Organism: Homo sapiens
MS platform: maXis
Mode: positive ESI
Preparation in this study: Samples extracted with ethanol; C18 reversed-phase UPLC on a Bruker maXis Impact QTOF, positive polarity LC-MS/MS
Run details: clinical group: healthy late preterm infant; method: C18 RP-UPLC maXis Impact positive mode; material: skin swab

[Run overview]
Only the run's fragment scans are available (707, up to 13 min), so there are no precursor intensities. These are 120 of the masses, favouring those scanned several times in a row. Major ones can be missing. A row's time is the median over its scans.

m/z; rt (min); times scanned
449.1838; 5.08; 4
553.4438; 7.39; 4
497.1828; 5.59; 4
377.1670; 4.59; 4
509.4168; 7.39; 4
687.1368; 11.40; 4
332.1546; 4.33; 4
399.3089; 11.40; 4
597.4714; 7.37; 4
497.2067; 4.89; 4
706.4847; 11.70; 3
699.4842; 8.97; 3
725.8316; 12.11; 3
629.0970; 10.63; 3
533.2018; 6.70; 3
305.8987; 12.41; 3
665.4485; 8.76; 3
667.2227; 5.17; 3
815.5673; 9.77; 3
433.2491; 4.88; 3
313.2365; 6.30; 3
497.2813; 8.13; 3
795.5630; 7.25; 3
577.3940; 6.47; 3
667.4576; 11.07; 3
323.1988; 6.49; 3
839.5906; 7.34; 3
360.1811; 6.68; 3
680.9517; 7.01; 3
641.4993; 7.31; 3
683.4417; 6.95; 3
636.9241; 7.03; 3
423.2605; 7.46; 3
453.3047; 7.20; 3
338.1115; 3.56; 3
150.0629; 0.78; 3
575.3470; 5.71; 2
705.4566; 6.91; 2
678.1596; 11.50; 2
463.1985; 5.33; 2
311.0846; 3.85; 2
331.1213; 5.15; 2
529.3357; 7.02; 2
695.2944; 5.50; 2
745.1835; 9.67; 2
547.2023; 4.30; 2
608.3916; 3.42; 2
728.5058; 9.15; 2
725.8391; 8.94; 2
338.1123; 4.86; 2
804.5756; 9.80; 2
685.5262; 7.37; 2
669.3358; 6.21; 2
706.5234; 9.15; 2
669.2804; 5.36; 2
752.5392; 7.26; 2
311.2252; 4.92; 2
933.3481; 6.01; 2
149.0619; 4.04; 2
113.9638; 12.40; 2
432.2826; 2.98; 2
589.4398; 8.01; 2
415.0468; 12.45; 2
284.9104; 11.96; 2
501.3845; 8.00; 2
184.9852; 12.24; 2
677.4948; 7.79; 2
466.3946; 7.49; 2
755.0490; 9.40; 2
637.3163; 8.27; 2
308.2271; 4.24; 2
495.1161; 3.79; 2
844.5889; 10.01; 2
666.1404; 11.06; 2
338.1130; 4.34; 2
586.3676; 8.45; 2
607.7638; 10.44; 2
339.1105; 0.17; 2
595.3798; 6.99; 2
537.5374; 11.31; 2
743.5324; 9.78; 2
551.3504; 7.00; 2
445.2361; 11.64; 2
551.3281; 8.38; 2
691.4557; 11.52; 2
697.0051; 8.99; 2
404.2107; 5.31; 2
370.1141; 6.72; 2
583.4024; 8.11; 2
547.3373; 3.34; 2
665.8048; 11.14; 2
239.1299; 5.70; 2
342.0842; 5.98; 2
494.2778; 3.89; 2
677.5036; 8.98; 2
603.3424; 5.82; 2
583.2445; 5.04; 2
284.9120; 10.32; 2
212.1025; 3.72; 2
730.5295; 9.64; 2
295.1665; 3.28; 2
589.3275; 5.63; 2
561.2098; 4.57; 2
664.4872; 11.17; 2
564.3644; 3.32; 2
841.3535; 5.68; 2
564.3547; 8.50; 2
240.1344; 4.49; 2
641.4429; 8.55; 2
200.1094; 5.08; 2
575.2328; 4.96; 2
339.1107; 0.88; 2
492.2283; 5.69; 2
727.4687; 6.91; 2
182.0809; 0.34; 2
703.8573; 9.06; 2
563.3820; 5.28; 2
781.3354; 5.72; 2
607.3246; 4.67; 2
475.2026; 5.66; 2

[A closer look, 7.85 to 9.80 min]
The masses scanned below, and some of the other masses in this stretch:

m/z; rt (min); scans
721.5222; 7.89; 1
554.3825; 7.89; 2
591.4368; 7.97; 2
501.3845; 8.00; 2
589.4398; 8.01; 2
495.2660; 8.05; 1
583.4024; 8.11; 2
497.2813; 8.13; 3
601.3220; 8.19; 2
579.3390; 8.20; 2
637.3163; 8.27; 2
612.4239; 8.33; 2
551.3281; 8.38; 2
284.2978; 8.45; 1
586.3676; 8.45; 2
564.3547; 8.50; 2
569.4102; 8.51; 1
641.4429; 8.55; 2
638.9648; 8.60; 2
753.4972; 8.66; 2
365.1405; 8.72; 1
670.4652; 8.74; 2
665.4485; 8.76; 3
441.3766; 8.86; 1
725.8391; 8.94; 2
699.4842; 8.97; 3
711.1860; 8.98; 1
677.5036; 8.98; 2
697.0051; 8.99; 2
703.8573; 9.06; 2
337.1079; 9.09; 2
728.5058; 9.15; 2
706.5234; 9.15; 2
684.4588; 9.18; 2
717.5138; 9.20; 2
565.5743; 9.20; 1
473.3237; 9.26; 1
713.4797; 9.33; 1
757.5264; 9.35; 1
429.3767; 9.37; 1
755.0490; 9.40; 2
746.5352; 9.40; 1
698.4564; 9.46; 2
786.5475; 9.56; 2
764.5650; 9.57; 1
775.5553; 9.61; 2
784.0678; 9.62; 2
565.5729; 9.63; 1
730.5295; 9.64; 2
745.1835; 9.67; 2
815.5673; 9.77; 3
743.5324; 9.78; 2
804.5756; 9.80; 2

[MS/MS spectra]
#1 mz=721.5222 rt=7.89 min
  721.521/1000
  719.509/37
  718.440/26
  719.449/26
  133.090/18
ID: Composition C40H74NaO9+; not identified further. This ion alone may not settle the call.

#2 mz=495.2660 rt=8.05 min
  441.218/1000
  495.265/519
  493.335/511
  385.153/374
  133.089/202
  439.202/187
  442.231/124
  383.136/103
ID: C30H40O4P+; most likely C30H39O4P as [M+H]+. No structure assigned. This scan alone may not settle the call.
Ranked candidates for C30H39O4P [M+H]+: tris(4-tert-butylphenyl) phosphate, CC(C)(C)c1ccc(OP(=O)(Oc2ccc(C(C)(C)C)cc2)Oc2ccc(C(C)(C)C)cc2)cc1: 0.33 | tris[4-(2-methylpropyl)phenyl] phosphate, CC(C)Cc1ccc(OP(=O)(Oc2ccc(CC(C)C)cc2)Oc2ccc(CC(C)C)cc2)cc1: 0.10 | none of these: 0.57
Assigned peaks: 385.153 = C22H26O4P+ | 439.202 = C26H32O4P+ loss of C4H8 | 441.218 = C26H34O4P+ loss of C4H6 | 495.265 = precursor

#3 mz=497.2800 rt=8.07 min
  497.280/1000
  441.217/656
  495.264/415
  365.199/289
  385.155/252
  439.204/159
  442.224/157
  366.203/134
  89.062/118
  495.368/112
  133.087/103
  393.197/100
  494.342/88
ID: Tentatively bis(2,4-ditert-butylphenyl) hydrogen phosphate, CC(C)(C)c1ccc(OP(=O)(O)Oc2ccc(C(C)(C)C)cc2C(C)(C)C)c(C(C)(C)C)c1 (C28H43O4P, [M+Na]+). Likely class: Organic phosphoric acids and derivatives. This ion alone may not settle the call.
Assigned peaks: 385.155 = C20H27NaO4P+ | 439.204 = C24H33NaO4P+ loss of C4H10 | 441.217 = C24H35NaO4P+ loss of C4H8 | 497.280 = precursor

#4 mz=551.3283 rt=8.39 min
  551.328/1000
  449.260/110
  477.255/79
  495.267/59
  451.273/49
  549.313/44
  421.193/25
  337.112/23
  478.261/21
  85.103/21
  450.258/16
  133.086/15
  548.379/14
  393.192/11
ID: C33H44FN2O4+; most likely C33H43FN2O4 as [M+H]+. No structure assigned. This scan alone may not settle the call.
Ranked candidates for C33H43FN2O4 [M+H]+: Cc1nc2c(cc(C3CCC(C)(C)CC3)n2C)c(-c2cc(F)c3c(c2C)CCCO3)c1C(OC(C)(C)C)C(=O)O: 0.27 | none of these: 0.73
Assigned peaks: 85.103 = C6H13+ | 421.193 = C25H26FN2O3+ | 450.258 = C32H33FN+ | 477.255 = C29H34FN2O3+ loss of C4H10O | 495.267 = C29H36FN2O4+ loss of C4H8 | 551.328 = precursor

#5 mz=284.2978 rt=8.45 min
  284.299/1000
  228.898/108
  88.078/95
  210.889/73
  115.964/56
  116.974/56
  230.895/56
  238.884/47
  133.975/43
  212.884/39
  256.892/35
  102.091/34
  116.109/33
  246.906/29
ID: Likely inorganic or metal-containing ion.

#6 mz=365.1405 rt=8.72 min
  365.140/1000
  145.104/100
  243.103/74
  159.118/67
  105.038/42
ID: Ion formula probably C20H22NaO5+. This scan alone may not settle the call.

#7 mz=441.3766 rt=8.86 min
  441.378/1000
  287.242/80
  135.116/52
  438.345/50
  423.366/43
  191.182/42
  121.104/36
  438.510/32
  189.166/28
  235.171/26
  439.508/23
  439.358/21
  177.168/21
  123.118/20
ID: C30H49O2+; most likely C30H48O2 as [M+H]+. No structure assigned. This scan alone may not settle the call.
Ranked candidates for C30H48O2 [M+H]+: 11-oxo-alpha-amyrin, CC1CCC2(C)CCC3(C)C(=CC(=O)C4C5(C)CCC(O)C(C)(C)C5CCC43C)C2C1C: 0.12 | 11-oxo-beta-amyrin, CC1(C)CCC2(C)CCC3(C)C(=CC(=O)C4C5(C)CCC(O)C(C)(C)C5CCC43C)C2C1: 0.10 | none of these: 0.78
Assigned peaks: 123.118 = C9H15+ | 135.116 = C10H15+ | 189.166 = C14H21+ | 191.182 = C14H23+ | 235.171 = C15H23O2+ | 423.366 = C30H47O+ loss of H2O | 441.378 = precursor

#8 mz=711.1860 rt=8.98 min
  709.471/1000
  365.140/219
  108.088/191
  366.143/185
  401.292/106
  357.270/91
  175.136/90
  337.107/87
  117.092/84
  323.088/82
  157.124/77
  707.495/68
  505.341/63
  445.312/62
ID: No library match. No formula scored well. Low-mass fragments fit 157.124 C9H17O2+.

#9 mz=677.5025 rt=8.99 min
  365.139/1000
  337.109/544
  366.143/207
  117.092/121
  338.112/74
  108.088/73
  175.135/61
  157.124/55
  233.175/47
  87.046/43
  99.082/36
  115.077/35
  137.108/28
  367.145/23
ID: Ion formula probably C37H70N2NaO7+. This scan alone may not settle the call.

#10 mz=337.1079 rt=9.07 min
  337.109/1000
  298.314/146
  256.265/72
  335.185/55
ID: Ion formula probably C18H18NaO5+. This scan alone may not settle the call.

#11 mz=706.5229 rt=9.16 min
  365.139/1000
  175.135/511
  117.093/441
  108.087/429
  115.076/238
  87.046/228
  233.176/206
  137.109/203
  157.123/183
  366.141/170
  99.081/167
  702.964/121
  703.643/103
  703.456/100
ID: Ion formula probably C41H73NO6P+. This ion alone may not settle the call.

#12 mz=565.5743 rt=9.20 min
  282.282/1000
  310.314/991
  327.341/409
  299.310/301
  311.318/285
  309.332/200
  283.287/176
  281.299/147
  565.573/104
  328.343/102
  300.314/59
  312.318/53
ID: Tentatively N-[2-(hexadecanoylamino)ethyl]octadecanamide, CCCCCCCCCCCCCCCCCC(=O)NCCNC(=O)CCCCCCCCCCCCCCC or a related isomer (C36H72N2O2, [M+H]+). This scan alone may not settle the call.
Assigned peaks: 282.282 = C18H36NO+ | 310.314 = C20H40NO+ | 327.341 = C20H43N2O+ | 565.573 = precursor

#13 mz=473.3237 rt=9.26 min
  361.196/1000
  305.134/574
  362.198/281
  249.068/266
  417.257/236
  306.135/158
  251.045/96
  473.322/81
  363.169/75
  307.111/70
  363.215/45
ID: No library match. Candidate ion formulas, none certain: C24H45N2O7+, score 0.30. Neutral losses: C4H8 to 417.257.

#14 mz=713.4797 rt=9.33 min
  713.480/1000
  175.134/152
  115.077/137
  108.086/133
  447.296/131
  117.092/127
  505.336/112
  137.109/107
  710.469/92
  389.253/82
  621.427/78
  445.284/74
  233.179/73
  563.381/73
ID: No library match. No formula scored well. Low-mass fragments fit 137.109 C8H13N2+.

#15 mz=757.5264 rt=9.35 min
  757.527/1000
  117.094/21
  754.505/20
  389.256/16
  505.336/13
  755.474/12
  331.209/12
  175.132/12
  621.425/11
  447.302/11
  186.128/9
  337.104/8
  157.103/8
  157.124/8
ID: Ion formula probably C42H75N2NaO6P+. This ion alone may not settle the call.

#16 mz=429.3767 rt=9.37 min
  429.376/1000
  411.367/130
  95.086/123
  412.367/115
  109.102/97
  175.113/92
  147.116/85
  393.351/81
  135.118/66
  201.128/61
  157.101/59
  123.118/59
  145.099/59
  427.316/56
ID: C29H49O2+; most likely C29H48O2 as [M+H]+. No structure assigned.
Ranked candidates for C29H48O2 [M+H]+: CCC(CCC(C)C1CCC2C3C(=O)C=C4CC(O)CCC4(C)C3CCC12C)C(C)C: 0.16 | 1alpha-Hydroxyvitamin D5, C=C1C(=CC=C2CCCC3(C)C2CCC3C(C)CCC(CC)C(C)C)CC(O)CC1O: 0.09 | Stigmastane-3,6-dione, CCC(CCC(C)C1CCC2C3CC(=O)C4CC(=O)CCC4(C)C3CCC12C)C(C)C: 0.05 | CCC(CCC(C)C1CCC2C3C(C=O)=C4CC(O)CCC4(C)C3CCC12C)C(C)C: 0.04 | none of these: 0.66
Assigned peaks: 95.086 = C7H11+ | 109.102 = C8H13+ | 123.118 = C9H15+ | 135.118 = C10H15+ | 147.116 = C11H15+ | 157.101 = C12H13+ | 175.113 = C12H15O+ | 201.128 = C14H17O+ | 393.351 = C29H45+ loss of 2 H2O | 411.367 = C29H47O+ loss of H2O | 429.376 = precursor

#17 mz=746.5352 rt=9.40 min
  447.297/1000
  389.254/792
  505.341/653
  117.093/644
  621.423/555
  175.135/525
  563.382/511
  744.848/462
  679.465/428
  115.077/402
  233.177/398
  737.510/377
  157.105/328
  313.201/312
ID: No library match. No formula scored well. Low-mass fragments fit 117.093 C6H13O2+.

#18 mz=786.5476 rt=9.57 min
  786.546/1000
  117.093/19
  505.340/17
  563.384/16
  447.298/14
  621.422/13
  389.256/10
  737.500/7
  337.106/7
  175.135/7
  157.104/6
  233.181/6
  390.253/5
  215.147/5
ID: Tentatively the lipid PC O-36:6 (C44H78NO7P, [M+Na]+). This ion alone may not settle the call.
Assigned peaks: 117.093 = C6H13O2+ | 175.135 = C9H19O3+ | 786.546 = precursor

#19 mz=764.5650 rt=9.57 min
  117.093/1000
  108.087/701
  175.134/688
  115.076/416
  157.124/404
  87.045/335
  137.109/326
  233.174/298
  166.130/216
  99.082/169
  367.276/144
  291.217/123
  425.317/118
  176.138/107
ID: Appears at about the same time as scan 18, and together they fit one molecule, C44H78NO7P, as [M+Na]+ there and [M+H]+ here. That would make the ion C44H79NO7P+.
Assigned peaks: 87.045 = C4H7O2+ | 99.082 = C6H11O+ | 115.076 = C6H11O2+ | 117.093 = C6H13O2+ | 157.124 = C9H17O2+ | 175.134 = C9H19O3+ | 233.174 = C12H25O4+ | 425.317 = C25H46O3P+

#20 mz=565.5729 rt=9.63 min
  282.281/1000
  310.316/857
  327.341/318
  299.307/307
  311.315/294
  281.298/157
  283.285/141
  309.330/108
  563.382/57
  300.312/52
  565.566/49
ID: Tentatively N-[2-(hexadecanoylamino)ethyl]octadecanamide, CCCCCCCCCCCCCCCCCC(=O)NCCNC(=O)CCCCCCCCCCCCCCC or a related isomer (C36H72N2O2, [M+H]+). This scan alone may not settle the call.
Assigned peaks: 281.298 = C18H37N2+ | 282.281 = C18H36NO+ | 299.307 = C18H39N2O+ | 309.330 = C20H41N2+ | 327.341 = C20H43N2O+ | 565.566 = precursor

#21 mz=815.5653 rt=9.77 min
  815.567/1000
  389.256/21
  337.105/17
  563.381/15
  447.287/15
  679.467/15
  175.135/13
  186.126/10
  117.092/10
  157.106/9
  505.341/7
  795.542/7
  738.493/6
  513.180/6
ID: Ion formula probably C46H81NaO8P+. This ion alone may not settle the call.
Assigned peaks: 117.092 = C6H13O2+ | 175.135 = C9H19O3+ | 815.567 = precursor

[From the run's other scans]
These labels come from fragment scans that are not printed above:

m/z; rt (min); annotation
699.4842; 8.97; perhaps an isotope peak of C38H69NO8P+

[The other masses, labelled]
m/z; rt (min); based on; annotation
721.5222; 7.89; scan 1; probably C40H74NaO9+
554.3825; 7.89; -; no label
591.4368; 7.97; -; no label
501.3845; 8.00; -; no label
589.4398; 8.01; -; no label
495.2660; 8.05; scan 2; probably C30H39O4P [M+H]+
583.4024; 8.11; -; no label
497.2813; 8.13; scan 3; tentatively bis(2,4-ditert-butylphenyl) hydrogen phosphate, C28H43O4P [M+Na]+, usually a lab contaminant
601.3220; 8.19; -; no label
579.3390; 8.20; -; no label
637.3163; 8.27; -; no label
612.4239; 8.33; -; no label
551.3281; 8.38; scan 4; probably C33H43FN2O4 [M+H]+
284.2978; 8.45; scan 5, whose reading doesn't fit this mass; no label
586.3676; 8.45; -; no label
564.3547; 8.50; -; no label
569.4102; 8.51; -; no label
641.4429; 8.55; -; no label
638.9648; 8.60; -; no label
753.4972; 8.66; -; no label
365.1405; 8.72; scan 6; tentatively C20H22NaO5+
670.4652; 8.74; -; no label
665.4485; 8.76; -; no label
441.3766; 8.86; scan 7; probably C30H48O2 [M+H]+
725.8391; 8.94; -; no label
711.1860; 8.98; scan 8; no label
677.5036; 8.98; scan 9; tentatively C37H70N2NaO7+
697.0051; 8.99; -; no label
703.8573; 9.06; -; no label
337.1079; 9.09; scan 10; tentatively C18H18NaO5+
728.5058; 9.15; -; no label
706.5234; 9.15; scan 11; tentatively C41H73NO6P+
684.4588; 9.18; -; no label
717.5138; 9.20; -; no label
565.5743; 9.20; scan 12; tentatively N-[2-(hexadecanoylamino)ethyl]octadecanamide or an isomer, C36H72N2O2 [M+H]+, usually a lab contaminant
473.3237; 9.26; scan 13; no label
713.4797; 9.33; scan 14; no label
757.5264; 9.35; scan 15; tentatively C42H75N2NaO6P+
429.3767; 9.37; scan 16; probably C29H48O2 [M+H]+
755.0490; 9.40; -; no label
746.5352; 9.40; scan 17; no label
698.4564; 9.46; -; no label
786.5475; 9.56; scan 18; tentatively PC O-36:6, C44H78NO7P [M+Na]+
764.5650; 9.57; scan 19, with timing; probably [M+H]+ of the molecule that gives 786.5475 (tentatively PC O-36:6)
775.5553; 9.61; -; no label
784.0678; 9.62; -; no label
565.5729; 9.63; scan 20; tentatively N-[2-(hexadecanoylamino)ethyl]octadecanamide or an isomer, C36H72N2O2 [M+H]+, usually a lab contaminant
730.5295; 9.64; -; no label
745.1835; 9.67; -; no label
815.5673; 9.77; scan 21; tentatively C46H81NaO8P+
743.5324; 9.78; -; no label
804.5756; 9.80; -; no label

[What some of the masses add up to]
- At 9.56 min, 2 masses probably come from one molecule, tentatively PC O-36:6 (C44H78NO7P): 786.5475 [M+Na]+ and 764.5650 [M+H]+.